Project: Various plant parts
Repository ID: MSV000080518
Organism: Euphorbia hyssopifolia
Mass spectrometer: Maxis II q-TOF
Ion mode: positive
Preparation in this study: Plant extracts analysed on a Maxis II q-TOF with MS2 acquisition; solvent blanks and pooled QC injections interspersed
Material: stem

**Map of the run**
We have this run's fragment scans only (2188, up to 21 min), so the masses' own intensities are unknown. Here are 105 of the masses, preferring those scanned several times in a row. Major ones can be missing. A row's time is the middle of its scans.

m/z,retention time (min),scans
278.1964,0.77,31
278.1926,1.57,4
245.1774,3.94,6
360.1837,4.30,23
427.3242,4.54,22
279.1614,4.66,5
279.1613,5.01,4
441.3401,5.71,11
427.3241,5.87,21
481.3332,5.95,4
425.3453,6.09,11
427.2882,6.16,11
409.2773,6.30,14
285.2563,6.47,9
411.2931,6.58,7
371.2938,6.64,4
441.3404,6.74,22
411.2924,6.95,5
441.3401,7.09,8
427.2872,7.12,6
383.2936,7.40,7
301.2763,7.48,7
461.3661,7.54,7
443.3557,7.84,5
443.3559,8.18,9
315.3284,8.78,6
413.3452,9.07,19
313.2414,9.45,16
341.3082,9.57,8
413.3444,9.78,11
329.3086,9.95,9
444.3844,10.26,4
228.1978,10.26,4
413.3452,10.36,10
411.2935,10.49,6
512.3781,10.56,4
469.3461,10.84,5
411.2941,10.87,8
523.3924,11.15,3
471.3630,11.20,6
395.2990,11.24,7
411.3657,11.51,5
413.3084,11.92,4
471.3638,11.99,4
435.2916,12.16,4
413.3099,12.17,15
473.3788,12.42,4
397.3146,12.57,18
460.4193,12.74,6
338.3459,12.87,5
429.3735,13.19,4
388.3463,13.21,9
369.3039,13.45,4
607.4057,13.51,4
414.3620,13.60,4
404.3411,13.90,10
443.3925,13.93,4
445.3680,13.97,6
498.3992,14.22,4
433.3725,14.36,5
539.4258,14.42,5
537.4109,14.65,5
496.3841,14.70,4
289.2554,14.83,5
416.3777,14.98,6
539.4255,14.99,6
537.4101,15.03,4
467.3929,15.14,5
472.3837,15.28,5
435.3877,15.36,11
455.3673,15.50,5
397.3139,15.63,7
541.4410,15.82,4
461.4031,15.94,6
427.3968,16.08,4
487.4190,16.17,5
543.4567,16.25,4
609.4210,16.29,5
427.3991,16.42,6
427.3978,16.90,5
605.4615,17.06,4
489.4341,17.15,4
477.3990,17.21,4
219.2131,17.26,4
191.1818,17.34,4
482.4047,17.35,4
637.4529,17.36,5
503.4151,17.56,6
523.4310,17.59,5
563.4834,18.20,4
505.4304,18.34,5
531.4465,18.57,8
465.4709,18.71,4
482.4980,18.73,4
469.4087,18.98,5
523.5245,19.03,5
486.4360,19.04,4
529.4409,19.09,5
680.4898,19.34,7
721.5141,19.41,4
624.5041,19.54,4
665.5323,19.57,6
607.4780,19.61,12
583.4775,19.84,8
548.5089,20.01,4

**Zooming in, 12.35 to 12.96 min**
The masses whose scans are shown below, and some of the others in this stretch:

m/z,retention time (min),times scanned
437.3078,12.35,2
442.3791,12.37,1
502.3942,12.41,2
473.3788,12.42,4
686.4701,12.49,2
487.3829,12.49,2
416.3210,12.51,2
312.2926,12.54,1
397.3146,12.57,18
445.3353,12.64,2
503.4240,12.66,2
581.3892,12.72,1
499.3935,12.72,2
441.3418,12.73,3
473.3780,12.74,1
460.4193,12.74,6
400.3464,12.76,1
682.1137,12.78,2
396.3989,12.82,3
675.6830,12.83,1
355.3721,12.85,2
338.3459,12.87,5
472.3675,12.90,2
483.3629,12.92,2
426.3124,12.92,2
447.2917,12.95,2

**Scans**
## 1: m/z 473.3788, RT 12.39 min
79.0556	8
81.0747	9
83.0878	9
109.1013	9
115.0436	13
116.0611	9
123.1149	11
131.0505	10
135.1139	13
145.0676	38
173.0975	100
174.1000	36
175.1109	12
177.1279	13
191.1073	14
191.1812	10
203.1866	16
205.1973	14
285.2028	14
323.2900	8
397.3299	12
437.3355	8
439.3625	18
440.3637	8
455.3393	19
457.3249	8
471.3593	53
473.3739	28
By mass alone: 79.0556 C6H7+.

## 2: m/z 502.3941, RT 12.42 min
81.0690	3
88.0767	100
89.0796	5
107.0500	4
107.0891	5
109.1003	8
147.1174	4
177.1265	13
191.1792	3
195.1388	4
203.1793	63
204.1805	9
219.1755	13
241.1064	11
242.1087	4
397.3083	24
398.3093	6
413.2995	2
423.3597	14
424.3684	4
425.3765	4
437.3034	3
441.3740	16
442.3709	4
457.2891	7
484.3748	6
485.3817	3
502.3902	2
Tentative composition C31H52NO4+. (p = 0.79).
Peak assignments:
  88.0767 = C4H10NO+
  107.0500 = C7H7O+
  109.1003 = C8H13+
  177.1265 = C12H17O+
  203.1793 = C15H23+
  219.1755 = C15H23O+
  397.3083 = C27H41O2+
  423.3597 = C30H47O+ (CH5NO3 lost)
  441.3740 = C30H49O2+ (CH3NO2 lost)
  484.3748 = C31H50NO3+ (H2O lost)
  502.3902 = C31H52NO4+ precursor

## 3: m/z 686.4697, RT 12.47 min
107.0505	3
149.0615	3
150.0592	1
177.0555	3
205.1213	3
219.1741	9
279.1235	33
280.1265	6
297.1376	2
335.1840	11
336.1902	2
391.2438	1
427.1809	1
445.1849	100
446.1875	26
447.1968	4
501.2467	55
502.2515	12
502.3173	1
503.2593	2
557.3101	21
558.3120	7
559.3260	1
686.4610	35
Tentative composition C40H64NO8+. A better scan would help confirm this. (p = 0.70).
Peak assignments:
  219.1741 = C15H23O+
  279.1235 = C15H19O5+
  335.1840 = C19H27O5+
  445.1849 = C24H29O8+
  501.2467 = C28H37O8+
  557.3101 = C32H45O8+
  686.4610 = C40H64NO8+ precursor
Structure candidates for C40H60O8 [M+NH4]+, most likely first:
  CC(C)(C)c1cc(CCC(=O)OCC2(COC(=O)CCc3cc(C(C)(C)C)c(O)c(C(C)(C)C)c3)COCOC2)cc(C(C)(C)C)c1O (in silico), p=0.11
  other, p=0.89

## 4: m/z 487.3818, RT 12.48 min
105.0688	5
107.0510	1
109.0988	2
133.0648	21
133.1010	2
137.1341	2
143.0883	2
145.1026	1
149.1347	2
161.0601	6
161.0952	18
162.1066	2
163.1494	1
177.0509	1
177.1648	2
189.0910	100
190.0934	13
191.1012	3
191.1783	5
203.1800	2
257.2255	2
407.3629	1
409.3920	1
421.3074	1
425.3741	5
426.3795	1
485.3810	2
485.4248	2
Tentative composition C31H51O4+. A better scan would help confirm this. (p = 0.80).
Peak assignments:
  105.0688 = C8H9+
  133.0648 = C9H9O+
  161.0601 = C10H9O2+
  161.0952 = C11H13O+
  189.0910 = C12H13O2+
  191.1783 = C14H23+
  425.3741 = C30H49O+ (CH2O3 lost)

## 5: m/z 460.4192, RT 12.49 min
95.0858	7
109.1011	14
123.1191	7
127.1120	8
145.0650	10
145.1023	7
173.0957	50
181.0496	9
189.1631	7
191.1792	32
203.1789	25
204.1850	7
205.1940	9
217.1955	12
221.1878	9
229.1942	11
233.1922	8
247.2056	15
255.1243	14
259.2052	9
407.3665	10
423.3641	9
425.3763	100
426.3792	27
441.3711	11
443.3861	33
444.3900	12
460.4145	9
Ion C30H54NO2+, likely [M+NH4]+ of C30H50O2; structure open. (p = 0.95).
Peak assignments:
  95.0858 = C7H11+
  109.1011 = C8H13+
  127.1120 = C8H15O+
  145.0650 = C10H9O+
  145.1023 = C11H13+
  173.0957 = C12H13O+
  189.1631 = C14H21+
  191.1792 = C14H23+
  203.1789 = C15H23+
  205.1940 = C15H25+
  217.1955 = C16H25+
  221.1878 = C15H25O+
  229.1942 = C17H25+
  233.1922 = C16H25O+
  247.2056 = C17H27O+
  259.2052 = C18H27O+
  407.3665 = C30H47+ (2 H2O + NH3 lost)
  425.3763 = C30H49O+ (H2O + NH3 lost)
  443.3861 = C30H51O2+ (NH3 lost)
  460.4145 = C30H54NO2+ precursor

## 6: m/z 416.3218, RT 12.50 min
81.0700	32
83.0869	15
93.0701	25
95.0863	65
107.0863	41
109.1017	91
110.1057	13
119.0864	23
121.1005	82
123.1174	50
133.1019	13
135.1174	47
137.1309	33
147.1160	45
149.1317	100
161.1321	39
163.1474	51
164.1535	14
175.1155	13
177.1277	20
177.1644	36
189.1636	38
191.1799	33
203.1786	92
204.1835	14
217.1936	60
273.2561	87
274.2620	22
Ion formula C26H42NO3+; adduct and structure open. (p = 0.99). Likely class: Prenol lipids.
Peak assignments:
  81.0700 = C6H9+
  83.0869 = C6H11+
  93.0701 = C7H9+
  95.0863 = C7H11+
  107.0863 = C8H11+
  109.1017 = C8H13+
  119.0864 = C9H11+
  133.1019 = C10H13+
  135.1174 = C10H15+
  137.1309 = C10H17+
  161.1321 = C12H17+
  163.1474 = C12H19+
  177.1277 = C12H17O+
  177.1644 = C13H21+
  189.1636 = C14H21+
  191.1799 = C14H23+
  203.1786 = C15H23+
  217.1936 = C16H25+
  273.2561 = C20H33+

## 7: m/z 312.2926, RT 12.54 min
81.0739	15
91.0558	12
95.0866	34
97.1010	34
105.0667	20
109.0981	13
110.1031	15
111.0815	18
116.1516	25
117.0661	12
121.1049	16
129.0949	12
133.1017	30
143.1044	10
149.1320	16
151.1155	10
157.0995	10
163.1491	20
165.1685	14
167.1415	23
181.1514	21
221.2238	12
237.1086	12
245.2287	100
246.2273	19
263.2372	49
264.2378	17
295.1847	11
Tentative composition C19H38NO2+. A better scan would help confirm this. (p = 0.89).
Peak assignments:
  91.0558 = C7H7+
  95.0866 = C7H11+
  97.1010 = C7H13+
  111.0815 = C7H11O+
  133.1017 = C10H13+
  163.1491 = C12H19+
  167.1415 = C11H19O+
  245.2287 = C18H29+
  263.2372 = C18H31O+

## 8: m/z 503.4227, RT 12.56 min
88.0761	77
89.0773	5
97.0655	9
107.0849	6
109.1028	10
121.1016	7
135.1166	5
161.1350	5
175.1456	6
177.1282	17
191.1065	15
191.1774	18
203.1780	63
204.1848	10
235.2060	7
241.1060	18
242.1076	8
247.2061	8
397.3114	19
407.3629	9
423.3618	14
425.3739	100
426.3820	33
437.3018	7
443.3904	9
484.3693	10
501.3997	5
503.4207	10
Losses from the precursor: C6H6 to 425.3739. By mass alone: 109.1028 C8H13+, 88.0761 C4H10NO+. Formula candidates: C31H55N2O3+, score 0.13.

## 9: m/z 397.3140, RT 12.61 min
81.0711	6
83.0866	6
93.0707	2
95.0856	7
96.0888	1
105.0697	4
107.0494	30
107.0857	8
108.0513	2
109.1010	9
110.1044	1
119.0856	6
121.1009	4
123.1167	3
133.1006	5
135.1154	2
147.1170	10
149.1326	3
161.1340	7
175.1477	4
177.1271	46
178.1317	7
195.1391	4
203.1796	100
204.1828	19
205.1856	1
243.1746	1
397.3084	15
By mass alone: 83.0866 C6H11+, 81.0711 C6H9+.

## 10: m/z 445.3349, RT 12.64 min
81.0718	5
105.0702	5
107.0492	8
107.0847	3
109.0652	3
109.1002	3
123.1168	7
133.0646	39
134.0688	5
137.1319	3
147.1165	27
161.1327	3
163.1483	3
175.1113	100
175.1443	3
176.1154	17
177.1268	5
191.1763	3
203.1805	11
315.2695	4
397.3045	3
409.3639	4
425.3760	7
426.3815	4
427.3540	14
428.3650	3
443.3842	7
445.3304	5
Tentative composition C28H45O4+. (p = 0.63).
Peak assignments:
  81.0718 = C6H9+
  105.0702 = C8H9+
  107.0492 = C7H7O+
  133.0646 = C9H9O+
  175.1113 = C12H15O+
  177.1268 = C12H17O+
  203.1805 = C15H23+
  445.3304 = C28H45O4+ precursor

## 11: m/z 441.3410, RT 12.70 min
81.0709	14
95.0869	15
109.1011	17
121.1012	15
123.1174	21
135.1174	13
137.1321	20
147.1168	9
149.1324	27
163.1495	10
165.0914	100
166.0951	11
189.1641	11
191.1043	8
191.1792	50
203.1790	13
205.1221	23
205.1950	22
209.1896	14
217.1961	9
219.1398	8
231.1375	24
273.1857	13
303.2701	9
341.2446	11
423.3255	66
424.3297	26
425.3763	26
Ion C29H45O3+, likely [M+H]+ of C29H44O3; structure open. (p = 0.77). Likely class: Prenol lipids.
Peak assignments:
  81.0709 = C6H9+
  95.0869 = C7H11+
  109.1011 = C8H13+
  135.1174 = C10H15+
  137.1321 = C10H17+
  163.1495 = C12H19+
  165.0914 = C10H13O2+
  189.1641 = C14H21+
  191.1792 = C14H23+
  203.1790 = C15H23+
  205.1221 = C13H17O2+
  205.1950 = C15H25+
  209.1896 = C14H25O+
  217.1961 = C16H25+
  219.1398 = C14H19O2+
  231.1375 = C15H19O2+
  273.1857 = C18H25O2+
  303.2701 = C21H35O+
  341.2446 = C23H33O2+
  423.3255 = C29H43O2+ (H2O lost)
Structure candidates for C29H44O3 [M+H]+, most likely first:
  Vatiquinone, CC(C)=CCCC(C)=CCCC(C)=CCCC(C)(O)CCC1=C(C)C(=O)C(C)=C(C)C1=O, p=0.25
  13'-hydroxy-alpha-tocotrienol, CC(=CCCC(C)=CCCC(C)=CCCC1(C)CCc2c(C)c(O)c(C)c(C)c2O1)CO, p=0.06
  other, p=0.69

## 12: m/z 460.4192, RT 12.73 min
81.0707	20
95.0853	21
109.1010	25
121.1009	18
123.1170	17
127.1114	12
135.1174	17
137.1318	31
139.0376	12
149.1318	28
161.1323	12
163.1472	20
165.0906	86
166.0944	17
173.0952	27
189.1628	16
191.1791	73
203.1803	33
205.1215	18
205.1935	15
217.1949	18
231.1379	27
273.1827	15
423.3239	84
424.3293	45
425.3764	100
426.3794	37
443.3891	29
Ion C30H54NO2+, likely [M+NH4]+ of C30H50O2; structure open. (p = 0.98).
Peak assignments:
  81.0707 = C6H9+
  95.0853 = C7H11+
  109.1010 = C8H13+
  127.1114 = C8H15O+
  135.1174 = C10H15+
  137.1318 = C10H17+
  161.1323 = C12H17+
  163.1472 = C12H19+
  165.0906 = C10H13O2+
  173.0952 = C12H13O+
  189.1628 = C14H21+
  191.1791 = C14H23+
  203.1803 = C15H23+
  205.1215 = C13H17O2+
  205.1935 = C15H25+
  217.1949 = C16H25+
  231.1379 = C15H19O2+
  425.3764 = C30H49O+ (H2O + NH3 lost)
  443.3891 = C30H51O2+ (NH3 lost)

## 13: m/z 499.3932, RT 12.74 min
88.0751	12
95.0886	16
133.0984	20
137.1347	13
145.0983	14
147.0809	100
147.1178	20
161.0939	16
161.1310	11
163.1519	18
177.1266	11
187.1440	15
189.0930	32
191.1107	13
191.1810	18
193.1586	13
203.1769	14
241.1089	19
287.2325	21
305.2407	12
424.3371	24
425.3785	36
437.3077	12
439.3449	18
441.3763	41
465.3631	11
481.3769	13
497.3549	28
By mass alone: 88.0751 C4H10NO+. Formula candidates: C28H55N2O3S+, score 0.08.

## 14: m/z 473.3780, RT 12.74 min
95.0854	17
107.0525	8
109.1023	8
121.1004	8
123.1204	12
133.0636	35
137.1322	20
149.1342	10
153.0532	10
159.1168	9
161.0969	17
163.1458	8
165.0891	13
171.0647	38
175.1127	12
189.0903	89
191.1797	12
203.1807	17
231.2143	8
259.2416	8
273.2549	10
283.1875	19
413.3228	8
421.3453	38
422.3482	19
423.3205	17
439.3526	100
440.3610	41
Tentative composition C30H50NO3+. The selected precursor is its M+1 isotope peak.

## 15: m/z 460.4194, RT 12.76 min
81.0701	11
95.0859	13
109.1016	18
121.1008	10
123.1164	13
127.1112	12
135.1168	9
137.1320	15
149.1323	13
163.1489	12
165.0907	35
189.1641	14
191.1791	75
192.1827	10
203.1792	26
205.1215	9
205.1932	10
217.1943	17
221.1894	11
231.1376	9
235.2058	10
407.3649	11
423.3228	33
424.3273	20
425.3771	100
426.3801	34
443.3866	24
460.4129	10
Ion C30H54NO2+, likely [M+NH4]+ of C30H50O2; structure open. (p = 0.98).
Peak assignments:
  81.0701 = C6H9+
  95.0859 = C7H11+
  109.1016 = C8H13+
  127.1112 = C8H15O+
  135.1168 = C10H15+
  137.1320 = C10H17+
  163.1489 = C12H19+
  165.0907 = C10H13O2+
  189.1641 = C14H21+
  191.1791 = C14H23+
  203.1792 = C15H23+
  205.1215 = C13H17O2+
  205.1932 = C15H25+
  217.1943 = C16H25+
  221.1894 = C15H25O+
  231.1376 = C15H19O2+
  235.2058 = C16H27O+
  407.3649 = C30H47+ (2 H2O + NH3 lost)
  425.3771 = C30H49O+ (H2O + NH3 lost)
  443.3866 = C30H51O2+ (NH3 lost)
  460.4129 = C30H54NO2+ precursor

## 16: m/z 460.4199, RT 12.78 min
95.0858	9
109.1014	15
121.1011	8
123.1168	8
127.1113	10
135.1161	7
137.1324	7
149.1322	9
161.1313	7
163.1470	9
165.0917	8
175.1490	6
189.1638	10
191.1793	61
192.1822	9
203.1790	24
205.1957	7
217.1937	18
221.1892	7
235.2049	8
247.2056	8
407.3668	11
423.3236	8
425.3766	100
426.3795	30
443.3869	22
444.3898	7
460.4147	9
Ion C30H54NO2+, likely [M+NH4]+ of C30H50O2; structure open. (p = 0.97).
Peak assignments:
  95.0858 = C7H11+
  109.1014 = C8H13+
  127.1113 = C8H15O+
  135.1161 = C10H15+
  137.1324 = C10H17+
  161.1313 = C12H17+
  163.1470 = C12H19+
  165.0917 = C10H13O2+
  175.1490 = C13H19+
  189.1638 = C14H21+
  191.1793 = C14H23+
  203.1790 = C15H23+
  205.1957 = C15H25+
  217.1937 = C16H25+
  221.1892 = C15H25O+
  235.2049 = C16H27O+
  247.2056 = C17H27O+
  407.3668 = C30H47+ (2 H2O + NH3 lost)
  425.3766 = C30H49O+ (H2O + NH3 lost)
  443.3869 = C30H51O2+ (NH3 lost)
  460.4147 = C30H54NO2+ precursor

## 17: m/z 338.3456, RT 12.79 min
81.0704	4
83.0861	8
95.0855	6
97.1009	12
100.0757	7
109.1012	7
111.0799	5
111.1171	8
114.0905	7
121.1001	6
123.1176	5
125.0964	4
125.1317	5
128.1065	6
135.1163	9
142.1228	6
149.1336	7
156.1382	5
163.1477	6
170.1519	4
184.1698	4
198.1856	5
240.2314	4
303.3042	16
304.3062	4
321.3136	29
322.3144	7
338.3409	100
Ion C22H44NO+, likely [M+H]+ of C22H43NO; structure open. (p = 0.99). Likely class: Fatty Acyls.
Peak assignments:
  81.0704 = C6H9+
  83.0861 = C6H11+
  95.0855 = C7H11+
  97.1009 = C7H13+
  100.0757 = C5H10NO+
  109.1012 = C8H13+
  111.0799 = C7H11O+
  111.1171 = C8H15+
  114.0905 = C6H12NO+
  125.0964 = C8H13O+
  125.1317 = C9H17+
  128.1065 = C7H14NO+
  135.1163 = C10H15+
  142.1228 = C8H16NO+
  156.1382 = C9H18NO+
  163.1477 = C12H19+
  184.1698 = C11H22NO+
  198.1856 = C12H24NO+
  240.2314 = C15H30NO+ (C7H14 lost)
  303.3042 = C22H39+ (H2O + NH3 lost)
  321.3136 = C22H41O+ (NH3 lost)
  338.3409 = C22H44NO+ precursor

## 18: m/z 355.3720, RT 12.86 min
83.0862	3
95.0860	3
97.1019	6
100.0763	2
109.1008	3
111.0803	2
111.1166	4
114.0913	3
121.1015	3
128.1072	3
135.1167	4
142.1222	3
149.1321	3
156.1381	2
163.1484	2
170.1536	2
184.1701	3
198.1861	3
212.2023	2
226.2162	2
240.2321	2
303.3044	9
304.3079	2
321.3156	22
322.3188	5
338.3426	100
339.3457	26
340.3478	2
Elutes with scan 17, and together they fit one molecule, C22H43NO, as [M+H]+ there and [M+NH4]+ here. That would make the ion C22H47N2O+.
Peak assignments:
  97.1019 = C7H13+
  111.1166 = C8H15+
  338.3426 = C22H44NO+ (NH3 lost)

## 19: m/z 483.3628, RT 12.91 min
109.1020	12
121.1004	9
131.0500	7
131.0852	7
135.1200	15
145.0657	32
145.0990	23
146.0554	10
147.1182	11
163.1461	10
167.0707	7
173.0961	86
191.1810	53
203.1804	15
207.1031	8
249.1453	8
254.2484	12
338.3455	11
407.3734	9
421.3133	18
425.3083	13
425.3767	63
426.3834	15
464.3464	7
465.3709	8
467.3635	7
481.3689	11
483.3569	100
By mass alone: 109.1020 C8H13+. Formula candidates: C27H51N2O3S+, score 0.13.

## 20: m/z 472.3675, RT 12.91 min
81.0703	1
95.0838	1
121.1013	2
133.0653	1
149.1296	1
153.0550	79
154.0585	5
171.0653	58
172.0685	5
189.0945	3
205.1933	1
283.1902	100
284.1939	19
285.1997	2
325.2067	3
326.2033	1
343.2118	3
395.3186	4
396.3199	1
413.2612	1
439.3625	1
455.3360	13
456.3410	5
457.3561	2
Tentative composition C26H50NO6+. A better scan would help confirm this. (p = 0.70).
Peak assignments:
  153.0550 = C8H9O3+
  171.0653 = C8H11O4+
  283.1902 = C16H27O4+
  395.3186 = C24H43O4+ (C2H7NO2 lost)
  455.3360 = C26H47O6+ (NH3 lost)

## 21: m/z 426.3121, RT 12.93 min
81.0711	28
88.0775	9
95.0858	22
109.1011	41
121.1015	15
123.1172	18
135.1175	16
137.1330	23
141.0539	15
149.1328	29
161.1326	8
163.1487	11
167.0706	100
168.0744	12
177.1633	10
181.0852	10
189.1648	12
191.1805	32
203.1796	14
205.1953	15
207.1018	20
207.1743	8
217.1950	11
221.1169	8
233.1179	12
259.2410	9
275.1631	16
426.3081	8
By mass alone: 163.1487 C12H19+, 137.1330 C10H17+, 135.1175 C10H15+, 88.0775 C4H10NO+, 81.0711 C6H9+. Formula candidates: C26H40N3O2+, score 0.12. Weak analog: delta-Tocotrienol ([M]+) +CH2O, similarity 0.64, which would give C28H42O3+.

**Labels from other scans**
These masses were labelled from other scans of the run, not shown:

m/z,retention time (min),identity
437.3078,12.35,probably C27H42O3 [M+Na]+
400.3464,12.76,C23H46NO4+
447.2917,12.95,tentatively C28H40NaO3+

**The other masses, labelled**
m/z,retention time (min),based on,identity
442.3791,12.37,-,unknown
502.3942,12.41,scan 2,tentatively C31H52NO4+
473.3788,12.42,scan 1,unknown
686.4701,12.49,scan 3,tentatively C40H64NO8+
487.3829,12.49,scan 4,tentatively C31H51O4+
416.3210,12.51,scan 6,C26H42NO3+
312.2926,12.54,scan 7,tentatively C19H38NO2+
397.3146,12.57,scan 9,unknown
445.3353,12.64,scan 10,tentatively C28H45O4+
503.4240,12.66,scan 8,unknown
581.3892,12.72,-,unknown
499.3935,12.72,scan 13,unknown
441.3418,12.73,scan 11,probably C29H44O3 [M+H]+
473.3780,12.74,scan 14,perhaps an isotope peak of C30H50NO3+
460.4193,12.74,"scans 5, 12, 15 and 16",probably C30H50O2 [M+NH4]+
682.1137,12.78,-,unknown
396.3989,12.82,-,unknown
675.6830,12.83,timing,probably [2M+H]+ of the molecule that gives 338.3459 (C22H43NO)
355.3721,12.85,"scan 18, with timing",probably [M+NH4]+ of the molecule that gives 338.3459 (C22H43NO)
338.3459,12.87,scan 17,probably C22H43NO [M+H]+
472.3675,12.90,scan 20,tentatively C26H50NO6+
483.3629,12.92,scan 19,unknown
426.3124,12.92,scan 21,unknown

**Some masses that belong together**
- At 12.87 min, 3 masses probably come from one molecule, C22H43NO: 338.3459 [M+H]+, 355.3721 [M+NH4]+ and 675.6830 [2M+H]+.